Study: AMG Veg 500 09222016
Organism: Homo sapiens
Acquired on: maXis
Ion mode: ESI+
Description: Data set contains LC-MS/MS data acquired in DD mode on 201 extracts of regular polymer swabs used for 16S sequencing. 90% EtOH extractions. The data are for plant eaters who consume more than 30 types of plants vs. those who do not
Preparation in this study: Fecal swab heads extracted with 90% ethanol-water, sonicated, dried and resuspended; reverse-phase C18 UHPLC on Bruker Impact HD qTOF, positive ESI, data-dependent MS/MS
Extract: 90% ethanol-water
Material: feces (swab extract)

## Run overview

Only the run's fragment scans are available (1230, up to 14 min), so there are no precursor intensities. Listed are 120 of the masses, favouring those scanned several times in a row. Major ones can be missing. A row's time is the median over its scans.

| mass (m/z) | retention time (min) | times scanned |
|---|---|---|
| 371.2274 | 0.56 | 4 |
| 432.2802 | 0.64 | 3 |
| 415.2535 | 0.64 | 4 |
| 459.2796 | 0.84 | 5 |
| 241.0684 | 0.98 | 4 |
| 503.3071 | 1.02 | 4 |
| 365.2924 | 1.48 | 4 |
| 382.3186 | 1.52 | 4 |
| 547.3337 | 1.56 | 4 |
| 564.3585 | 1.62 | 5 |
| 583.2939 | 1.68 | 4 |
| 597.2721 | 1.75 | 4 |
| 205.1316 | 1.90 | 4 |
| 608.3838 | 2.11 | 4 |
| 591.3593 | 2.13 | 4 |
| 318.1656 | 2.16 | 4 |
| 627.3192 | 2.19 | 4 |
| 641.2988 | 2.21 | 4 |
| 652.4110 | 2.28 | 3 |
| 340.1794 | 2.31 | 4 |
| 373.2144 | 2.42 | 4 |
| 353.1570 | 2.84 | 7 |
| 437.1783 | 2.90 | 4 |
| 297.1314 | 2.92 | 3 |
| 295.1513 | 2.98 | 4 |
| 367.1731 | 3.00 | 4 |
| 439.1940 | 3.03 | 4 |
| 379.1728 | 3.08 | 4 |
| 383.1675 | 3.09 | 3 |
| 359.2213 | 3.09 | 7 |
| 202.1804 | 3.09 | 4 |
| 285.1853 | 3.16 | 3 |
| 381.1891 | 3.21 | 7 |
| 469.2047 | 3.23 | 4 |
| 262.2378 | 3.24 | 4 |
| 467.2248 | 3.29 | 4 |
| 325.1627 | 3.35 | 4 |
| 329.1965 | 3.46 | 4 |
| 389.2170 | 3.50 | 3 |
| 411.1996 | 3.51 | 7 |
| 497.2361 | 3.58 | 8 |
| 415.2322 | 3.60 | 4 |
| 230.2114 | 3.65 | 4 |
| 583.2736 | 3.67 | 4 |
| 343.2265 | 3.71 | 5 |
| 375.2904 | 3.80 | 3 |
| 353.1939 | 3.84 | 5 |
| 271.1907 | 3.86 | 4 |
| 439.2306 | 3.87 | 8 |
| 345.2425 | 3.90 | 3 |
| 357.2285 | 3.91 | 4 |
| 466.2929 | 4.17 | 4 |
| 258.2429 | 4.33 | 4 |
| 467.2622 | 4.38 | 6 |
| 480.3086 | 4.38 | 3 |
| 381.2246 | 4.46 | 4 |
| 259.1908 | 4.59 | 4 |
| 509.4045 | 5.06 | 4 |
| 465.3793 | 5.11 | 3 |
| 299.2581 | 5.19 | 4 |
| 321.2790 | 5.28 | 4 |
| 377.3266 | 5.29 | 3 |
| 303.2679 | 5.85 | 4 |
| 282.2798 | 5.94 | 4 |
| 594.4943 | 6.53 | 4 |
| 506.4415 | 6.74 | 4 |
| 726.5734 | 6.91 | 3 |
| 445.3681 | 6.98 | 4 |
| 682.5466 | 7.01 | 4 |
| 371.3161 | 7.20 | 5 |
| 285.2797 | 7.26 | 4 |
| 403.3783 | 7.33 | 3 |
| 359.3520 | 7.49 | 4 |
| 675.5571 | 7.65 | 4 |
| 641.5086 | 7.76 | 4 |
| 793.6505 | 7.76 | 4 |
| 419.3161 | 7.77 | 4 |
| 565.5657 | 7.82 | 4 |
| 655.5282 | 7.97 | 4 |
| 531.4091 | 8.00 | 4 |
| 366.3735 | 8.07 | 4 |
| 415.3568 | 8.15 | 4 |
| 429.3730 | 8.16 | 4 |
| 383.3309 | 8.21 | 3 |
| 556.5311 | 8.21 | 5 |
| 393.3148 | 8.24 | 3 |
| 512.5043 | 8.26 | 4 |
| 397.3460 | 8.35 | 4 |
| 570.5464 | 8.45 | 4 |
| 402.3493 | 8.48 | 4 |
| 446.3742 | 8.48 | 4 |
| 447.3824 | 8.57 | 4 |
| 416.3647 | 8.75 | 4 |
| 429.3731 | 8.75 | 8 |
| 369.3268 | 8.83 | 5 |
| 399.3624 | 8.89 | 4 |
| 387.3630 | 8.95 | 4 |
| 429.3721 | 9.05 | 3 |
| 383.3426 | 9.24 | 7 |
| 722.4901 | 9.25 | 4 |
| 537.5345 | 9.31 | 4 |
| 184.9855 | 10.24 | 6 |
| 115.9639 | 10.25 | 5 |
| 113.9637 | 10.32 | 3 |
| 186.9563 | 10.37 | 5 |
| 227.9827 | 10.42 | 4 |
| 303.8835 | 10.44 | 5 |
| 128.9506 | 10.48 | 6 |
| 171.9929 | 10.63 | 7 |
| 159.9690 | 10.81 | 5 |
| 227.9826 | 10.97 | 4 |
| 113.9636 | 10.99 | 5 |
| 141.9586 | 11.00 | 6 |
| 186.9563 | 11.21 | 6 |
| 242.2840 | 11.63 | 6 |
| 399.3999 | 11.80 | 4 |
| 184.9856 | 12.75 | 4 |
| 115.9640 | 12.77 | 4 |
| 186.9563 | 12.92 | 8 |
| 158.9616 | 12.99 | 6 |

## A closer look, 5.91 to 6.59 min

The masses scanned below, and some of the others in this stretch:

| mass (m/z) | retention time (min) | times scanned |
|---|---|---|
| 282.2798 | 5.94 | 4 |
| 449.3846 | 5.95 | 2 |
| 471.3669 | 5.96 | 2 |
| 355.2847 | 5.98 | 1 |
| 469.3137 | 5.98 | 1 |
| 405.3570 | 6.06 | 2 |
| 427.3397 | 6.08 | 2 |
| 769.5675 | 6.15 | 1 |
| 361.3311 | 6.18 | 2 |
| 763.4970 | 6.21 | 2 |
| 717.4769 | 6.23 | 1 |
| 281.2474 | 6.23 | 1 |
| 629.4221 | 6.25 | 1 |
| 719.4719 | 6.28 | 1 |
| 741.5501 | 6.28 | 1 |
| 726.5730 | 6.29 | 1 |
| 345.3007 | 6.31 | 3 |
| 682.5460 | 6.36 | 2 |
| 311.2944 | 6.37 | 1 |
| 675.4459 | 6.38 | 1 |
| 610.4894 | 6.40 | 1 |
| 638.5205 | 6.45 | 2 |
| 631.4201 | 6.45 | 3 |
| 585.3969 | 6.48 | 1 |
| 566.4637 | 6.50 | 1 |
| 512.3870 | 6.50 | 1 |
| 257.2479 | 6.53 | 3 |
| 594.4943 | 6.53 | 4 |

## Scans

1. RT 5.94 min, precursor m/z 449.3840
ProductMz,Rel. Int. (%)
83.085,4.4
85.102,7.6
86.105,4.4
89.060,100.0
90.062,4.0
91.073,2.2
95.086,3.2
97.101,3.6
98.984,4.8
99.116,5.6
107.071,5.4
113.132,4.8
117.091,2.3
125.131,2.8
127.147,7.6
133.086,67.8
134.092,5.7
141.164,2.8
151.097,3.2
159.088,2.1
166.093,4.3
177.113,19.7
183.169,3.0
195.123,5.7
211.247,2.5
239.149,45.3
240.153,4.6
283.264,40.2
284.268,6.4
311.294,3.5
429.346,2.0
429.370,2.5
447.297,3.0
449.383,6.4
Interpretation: Tentatively CCCCCCCCCCCCCCCOCCOCCOCCOCCOCCO or a related isomer (C25H52O6, [M+H]+). Estimated probability 0.52.
Peak formulas, by exact mass:
83.085 C6H11+
85.102 C6H13+
99.116 C7H15+
107.071 C4H11O3+
113.132 C8H17+
195.123 C8H19O5+
239.149 C10H23O6+
449.383 precursor
Structure candidates for C25H52O6 [M+H]+, most likely first:
CCCCCCCCCCCCCCCOCCOCCOCCOCCOCCO, p=40%
other, p=60%

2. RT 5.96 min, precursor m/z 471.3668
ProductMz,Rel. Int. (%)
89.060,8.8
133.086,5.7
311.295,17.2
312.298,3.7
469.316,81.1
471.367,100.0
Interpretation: Comes out with scan 1, and the two masses fit one molecule, C25H52O6, as [M+H]+ there and [M+Na]+ here. So this ion is probably C25H52NaO6+.

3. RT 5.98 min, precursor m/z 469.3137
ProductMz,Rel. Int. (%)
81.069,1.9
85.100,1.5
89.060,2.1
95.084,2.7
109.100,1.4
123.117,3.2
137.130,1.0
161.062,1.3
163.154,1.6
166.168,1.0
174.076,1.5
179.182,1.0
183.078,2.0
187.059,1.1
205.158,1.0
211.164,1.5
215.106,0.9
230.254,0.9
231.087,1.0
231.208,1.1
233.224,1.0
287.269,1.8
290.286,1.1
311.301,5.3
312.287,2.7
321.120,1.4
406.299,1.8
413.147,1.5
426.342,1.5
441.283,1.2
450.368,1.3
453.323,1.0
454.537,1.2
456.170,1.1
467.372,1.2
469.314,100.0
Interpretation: Ion formula probably C24H46NaO7+. Another ion of the same compound would help confirm this.

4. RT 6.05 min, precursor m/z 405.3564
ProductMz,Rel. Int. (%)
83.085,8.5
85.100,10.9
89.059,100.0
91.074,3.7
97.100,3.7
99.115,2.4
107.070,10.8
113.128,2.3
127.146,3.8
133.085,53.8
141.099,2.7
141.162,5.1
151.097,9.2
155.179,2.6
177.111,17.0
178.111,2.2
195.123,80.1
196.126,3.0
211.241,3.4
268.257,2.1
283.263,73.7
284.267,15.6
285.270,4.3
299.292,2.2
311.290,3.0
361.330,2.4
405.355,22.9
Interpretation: Tentatively 2-[2-[2-(2-pentadecoxyethoxy)ethoxy]ethoxy]ethanol, CCCCCCCCCCCCCCCOCCOCCOCCOCCO or a related isomer (C23H48O5, [M+H]+). Estimated probability 0.51. Class: Organooxygen compounds.
Peak formulas, by exact mass:
83.085 C6H11+
107.070 C4H11O3+
151.097 C6H15O4+
195.123 C8H19O5+
405.355 precursor
Structure candidates for C23H48O5 [M+H]+, most likely first:
2-[2-[2-(2-pentadecoxyethoxy)ethoxy]ethoxy]ethanol, CCCCCCCCCCCCCCCOCCOCCOCCOCCO, p=44%
other, p=56%

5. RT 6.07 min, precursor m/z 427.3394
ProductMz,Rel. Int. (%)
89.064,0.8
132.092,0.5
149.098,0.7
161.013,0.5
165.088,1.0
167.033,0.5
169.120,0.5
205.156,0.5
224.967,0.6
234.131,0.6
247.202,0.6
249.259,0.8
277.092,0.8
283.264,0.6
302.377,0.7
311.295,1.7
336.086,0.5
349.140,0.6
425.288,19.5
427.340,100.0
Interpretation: Elutes with scan 4, and together they fit one molecule, C23H48O5, as [M+H]+ there and [M+Na]+ here. That would make the ion C23H48NaO5+.

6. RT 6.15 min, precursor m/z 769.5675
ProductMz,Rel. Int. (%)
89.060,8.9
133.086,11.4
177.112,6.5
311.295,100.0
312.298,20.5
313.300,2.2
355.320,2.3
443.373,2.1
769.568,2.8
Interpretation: Tentatively CCCCCCCCCCCCCCCCCC(=O)OCCOCCOCCOCCOCCOCCOCCOCCOCCOCCOCCO or a related isomer (C40H80O13, [M+H]+). Estimated probability 0.67.
Peak formulas, by exact mass:
89.060 C4H9O2+
133.086 C6H13O3+
177.112 C8H17O4+
311.295 C20H39O2+
769.568 precursor

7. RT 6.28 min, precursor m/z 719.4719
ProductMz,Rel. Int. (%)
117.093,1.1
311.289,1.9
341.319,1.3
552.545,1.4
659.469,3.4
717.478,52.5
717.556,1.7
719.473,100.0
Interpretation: Ion formula probably C36H70NaO12+. What was isolated is the M+2 isotope of that ion. Estimated probability 0.63.

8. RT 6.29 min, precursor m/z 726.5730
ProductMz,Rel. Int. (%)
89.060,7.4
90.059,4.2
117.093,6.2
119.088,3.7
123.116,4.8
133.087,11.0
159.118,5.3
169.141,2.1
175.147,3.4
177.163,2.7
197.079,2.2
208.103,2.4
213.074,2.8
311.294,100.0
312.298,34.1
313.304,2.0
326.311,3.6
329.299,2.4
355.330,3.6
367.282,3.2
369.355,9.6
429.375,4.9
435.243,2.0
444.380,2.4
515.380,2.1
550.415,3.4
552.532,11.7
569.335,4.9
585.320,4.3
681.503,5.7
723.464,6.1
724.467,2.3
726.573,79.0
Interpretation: C38H80NO11+; most likely C38H76O11 as [M+NH4]+. No structure assigned. This scan alone may not settle the call. Estimated probability 0.90.
Peak formulas, by exact mass:
159.118 C12H15+
311.294 C20H39O2+
552.532 C35H70NO3+
726.573 precursor
Structure candidates for C38H76O11 [M+NH4]+, most likely first:
CCCCCCCCCCCCCCCCCC(=O)OCCOCCOCCOCCOCCOCCOCCOCCOCCOCC, p=39%
CCCCCCCCCCCCOCCOCCOCCOCCOCCOCCOCCOCCOCCOC(=O)CCCCCCC, p=8%
CCCCCCCCC=CCCCCCCCCOCCOCCOCCOCCOCCOCCOCCOCCOCCOCCO, p=7%
CCCCCCCCCCCC(=O)OCCOCCOCCOCCOCCOCCOCCOCCOCCOCCCCCCCC, p=3%
other, p=43%

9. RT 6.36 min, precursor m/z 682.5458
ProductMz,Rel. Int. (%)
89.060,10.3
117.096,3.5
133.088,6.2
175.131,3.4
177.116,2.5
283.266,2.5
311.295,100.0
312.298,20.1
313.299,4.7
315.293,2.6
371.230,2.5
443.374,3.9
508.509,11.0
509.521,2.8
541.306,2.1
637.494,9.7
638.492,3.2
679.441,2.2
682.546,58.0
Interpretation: Tentatively CCCCCCCCCCCCCCCCCC(=O)OCCOCCOCCOCCOCCOCCOCCOCCOCC or a related isomer (C36H72O10, [M+NH4]+). Estimated probability 0.65.
Peak formulas, by exact mass:
311.295 C20H39O2+
508.509 C33H66NO2+
682.546 precursor

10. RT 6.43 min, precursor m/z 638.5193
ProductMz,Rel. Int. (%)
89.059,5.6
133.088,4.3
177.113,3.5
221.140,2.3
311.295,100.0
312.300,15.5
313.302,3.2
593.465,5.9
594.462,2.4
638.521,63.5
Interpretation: Likely CCCCCCCCCCCCCCCCCC(=O)OCCOCCOCCOCCOCCOCCOCCOCC or a close isomer (C34H68O9, [M+NH4]+). Estimated probability 0.74.
Peak formulas, by exact mass:
311.295 C20H39O2+
593.465 C32H65O9+
638.521 precursor

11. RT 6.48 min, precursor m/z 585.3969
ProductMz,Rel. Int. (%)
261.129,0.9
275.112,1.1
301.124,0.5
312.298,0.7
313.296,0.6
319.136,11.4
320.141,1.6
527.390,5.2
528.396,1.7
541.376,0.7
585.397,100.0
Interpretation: Likely CCCCCCCCCCCCCCCCCC(=O)OCCOCCOCCOCCOCCOCC(=O)O or a close isomer (C30H58O9, [M+Na]+). Estimated probability 0.71. Class: Carboxylic acids and derivatives.
Peak formulas, by exact mass:
275.112 C12H19O7+
319.136 C12H24NaO8+
527.390 C28H56NaO7+
585.397 precursor

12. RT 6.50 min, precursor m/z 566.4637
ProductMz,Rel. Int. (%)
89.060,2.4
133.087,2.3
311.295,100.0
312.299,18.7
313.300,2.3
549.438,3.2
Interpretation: Likely CCCCCCCCCCCCCCCCCC(=O)OCCOCCOCCOCCOCCOCCO or a close isomer (C30H60O8, [M+NH4]+). Estimated probability 0.72.
Peak formulas, by exact mass:
311.295 C20H39O2+

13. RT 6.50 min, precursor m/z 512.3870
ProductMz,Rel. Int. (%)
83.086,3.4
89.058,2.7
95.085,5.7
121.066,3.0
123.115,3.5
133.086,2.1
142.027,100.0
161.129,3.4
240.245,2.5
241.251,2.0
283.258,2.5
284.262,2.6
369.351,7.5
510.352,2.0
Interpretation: Ion formula probably C29H55NO4P+. Estimated probability 0.65.
Peak formulas, by exact mass:
95.085 C7H11+
142.027 C2H9NO4P+
369.351 C27H45+
Structure candidates for C29H54NO4P [M+H]+, most likely first:
CC(C)CCCC(C)C1CCC2C3CCC4CC(NCCOP(=O)(O)O)CCC4(C)C3CCC12C (in silico), p=12%
CC(C)CCCC(C)C1CCC2C3CCC4CC(OP(=O)(O)OCCN)CCC4(C)C3CCC12C (in silico), p=4%
other, p=84%

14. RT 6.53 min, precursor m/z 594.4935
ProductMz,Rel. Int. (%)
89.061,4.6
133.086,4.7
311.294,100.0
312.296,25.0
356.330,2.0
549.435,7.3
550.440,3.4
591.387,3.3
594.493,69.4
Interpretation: Tentative formulas, best first: C32H68NO8+, score 0.43. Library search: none.

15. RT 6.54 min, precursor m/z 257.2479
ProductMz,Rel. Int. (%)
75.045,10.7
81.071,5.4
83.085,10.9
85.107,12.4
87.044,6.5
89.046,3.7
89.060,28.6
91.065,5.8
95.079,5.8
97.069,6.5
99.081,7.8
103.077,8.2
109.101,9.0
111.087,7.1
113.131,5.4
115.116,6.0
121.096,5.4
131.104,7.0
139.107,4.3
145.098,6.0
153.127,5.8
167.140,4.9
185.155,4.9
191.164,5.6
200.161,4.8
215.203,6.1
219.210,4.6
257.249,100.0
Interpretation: Fragments with one fitting formula: 99.081 C6H11O+, 89.060 C4H9O2+, 87.044 C4H7O2+, 83.085 C6H11+, 75.045 C3H7O2+. Often a marker: 89.060 (polyethylene glycol unit); isomers are possible. No confident formula. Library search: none.

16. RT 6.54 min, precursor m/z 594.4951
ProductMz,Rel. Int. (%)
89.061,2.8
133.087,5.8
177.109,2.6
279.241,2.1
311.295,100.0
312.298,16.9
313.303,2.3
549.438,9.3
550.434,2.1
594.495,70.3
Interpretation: Tentatively CCCCCCCCCCCCCCCCCC(=O)OCCOCCOCCOCCOCCOCCOCC or a related isomer (C32H64O8, [M+NH4]+). Estimated probability 0.62.
Peak formulas, by exact mass:
311.295 C20H39O2+
549.438 C30H61O8+
594.495 precursor

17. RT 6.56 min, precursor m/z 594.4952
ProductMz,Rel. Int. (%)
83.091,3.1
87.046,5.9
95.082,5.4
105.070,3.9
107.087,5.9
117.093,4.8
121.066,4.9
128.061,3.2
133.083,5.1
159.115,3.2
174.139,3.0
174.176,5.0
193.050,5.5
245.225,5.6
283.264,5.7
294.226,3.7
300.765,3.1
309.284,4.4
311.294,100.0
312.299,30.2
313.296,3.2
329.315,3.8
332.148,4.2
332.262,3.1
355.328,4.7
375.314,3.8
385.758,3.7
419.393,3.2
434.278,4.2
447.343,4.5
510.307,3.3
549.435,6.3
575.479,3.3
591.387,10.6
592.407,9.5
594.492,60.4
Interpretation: Ion formula probably C32H68NO8+. Estimated probability 0.59.
Peak formulas, by exact mass:
245.225 C18H29+
283.264 C18H35O2+
311.294 C20H39O2+
549.435 C30H61O8+
594.492 precursor

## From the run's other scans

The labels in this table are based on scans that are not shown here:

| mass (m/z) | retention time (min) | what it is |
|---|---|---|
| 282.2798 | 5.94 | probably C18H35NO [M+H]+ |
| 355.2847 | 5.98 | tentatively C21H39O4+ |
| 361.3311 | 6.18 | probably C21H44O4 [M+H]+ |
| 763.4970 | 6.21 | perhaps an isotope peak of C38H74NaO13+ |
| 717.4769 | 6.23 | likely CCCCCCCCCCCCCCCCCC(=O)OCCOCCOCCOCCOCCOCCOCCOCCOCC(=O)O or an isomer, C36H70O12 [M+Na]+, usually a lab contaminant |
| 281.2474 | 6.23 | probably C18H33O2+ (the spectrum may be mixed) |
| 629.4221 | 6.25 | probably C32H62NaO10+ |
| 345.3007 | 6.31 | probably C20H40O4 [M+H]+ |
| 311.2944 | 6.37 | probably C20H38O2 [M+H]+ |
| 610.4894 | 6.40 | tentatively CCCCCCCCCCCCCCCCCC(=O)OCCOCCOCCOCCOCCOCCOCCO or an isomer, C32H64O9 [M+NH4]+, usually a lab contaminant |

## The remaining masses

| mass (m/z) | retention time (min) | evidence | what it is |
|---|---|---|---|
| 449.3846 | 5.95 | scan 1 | tentatively CCCCCCCCCCCCCCCOCCOCCOCCOCCOCCO or an isomer, C25H52O6 [M+H]+, usually a lab contaminant |
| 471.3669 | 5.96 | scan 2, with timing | probably [M+Na]+ of the molecule that gives 449.3846 (tentatively CCCCCCCCCCCCCCCOCCOCCOCCOCCOCCO or an isomer), usually a lab contaminant |
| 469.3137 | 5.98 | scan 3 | tentatively C24H46NaO7+ |
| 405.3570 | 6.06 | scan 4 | tentatively 2-[2-[2-(2-pentadecoxyethoxy)ethoxy]ethoxy]ethanol or an isomer, C23H48O5 [M+H]+, usually a lab contaminant |
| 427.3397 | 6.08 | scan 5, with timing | probably [M+Na]+ of the molecule that gives 405.3570 (C23H48O5), usually a lab contaminant |
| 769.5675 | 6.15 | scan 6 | tentatively CCCCCCCCCCCCCCCCCC(=O)OCCOCCOCCOCCOCCOCCOCCOCCOCCOCCOCCO or an isomer, C40H80O13 [M+H]+, usually a lab contaminant |
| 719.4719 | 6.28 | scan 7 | perhaps an isotope peak of C36H70NaO12+ |
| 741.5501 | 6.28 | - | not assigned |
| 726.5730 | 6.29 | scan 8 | probably C38H76O11 [M+NH4]+, in a PEG-type series, so probably a contaminant |
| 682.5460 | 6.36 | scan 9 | tentatively CCCCCCCCCCCCCCCCCC(=O)OCCOCCOCCOCCOCCOCCOCCOCCOCC or an isomer, C36H72O10 [M+NH4]+, usually a lab contaminant |
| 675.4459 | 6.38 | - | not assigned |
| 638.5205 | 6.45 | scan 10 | likely CCCCCCCCCCCCCCCCCC(=O)OCCOCCOCCOCCOCCOCCOCCOCC or an isomer, C34H68O9 [M+NH4]+, usually a lab contaminant |
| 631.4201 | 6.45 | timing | probably [M+K]+ of the molecule that gives 610.4894 (tentatively CCCCCCCCCCCCCCCCCC(=O)OCCOCCOCCOCCOCCOCCOCCO or an isomer), usually a lab contaminant |
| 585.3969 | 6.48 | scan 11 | likely CCCCCCCCCCCCCCCCCC(=O)OCCOCCOCCOCCOCCOCC(=O)O or an isomer, C30H58O9 [M+Na]+, usually a lab contaminant |
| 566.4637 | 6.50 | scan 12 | likely CCCCCCCCCCCCCCCCCC(=O)OCCOCCOCCOCCOCCOCCO or an isomer, C30H60O8 [M+NH4]+, usually a lab contaminant |
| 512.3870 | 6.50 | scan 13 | tentatively C29H55NO4P+ |
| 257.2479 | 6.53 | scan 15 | not assigned |
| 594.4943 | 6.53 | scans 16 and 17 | tentatively CCCCCCCCCCCCCCCCCC(=O)OCCOCCOCCOCCOCCOCCOCC or an isomer, C32H64O8 [M+NH4]+, usually a lab contaminant |

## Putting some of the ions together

- At 5.95 min, 2 masses probably come from one molecule, tentatively CCCCCCCCCCCCCCCOCCOCCOCCOCCOCCO or an isomer (C25H52O6), usually a lab contaminant: 449.3846 [M+H]+ and 471.3669 [M+Na]+.
- At 6.06 min, 2 masses probably come from one molecule, tentatively 2-[2-[2-(2-pentadecoxyethoxy)ethoxy]ethoxy]ethanol or an isomer (C23H48O5), usually a lab contaminant: 405.3570 [M+H]+ and 427.3397 [M+Na]+.
- At 6.40 min, 2 masses probably come from one molecule, tentatively CCCCCCCCCCCCCCCCCC(=O)OCCOCCOCCOCCOCCOCCOCCO or an isomer (C32H64O9), usually a lab contaminant: 610.4894 [M+NH4]+ and 631.4201 [M+K]+.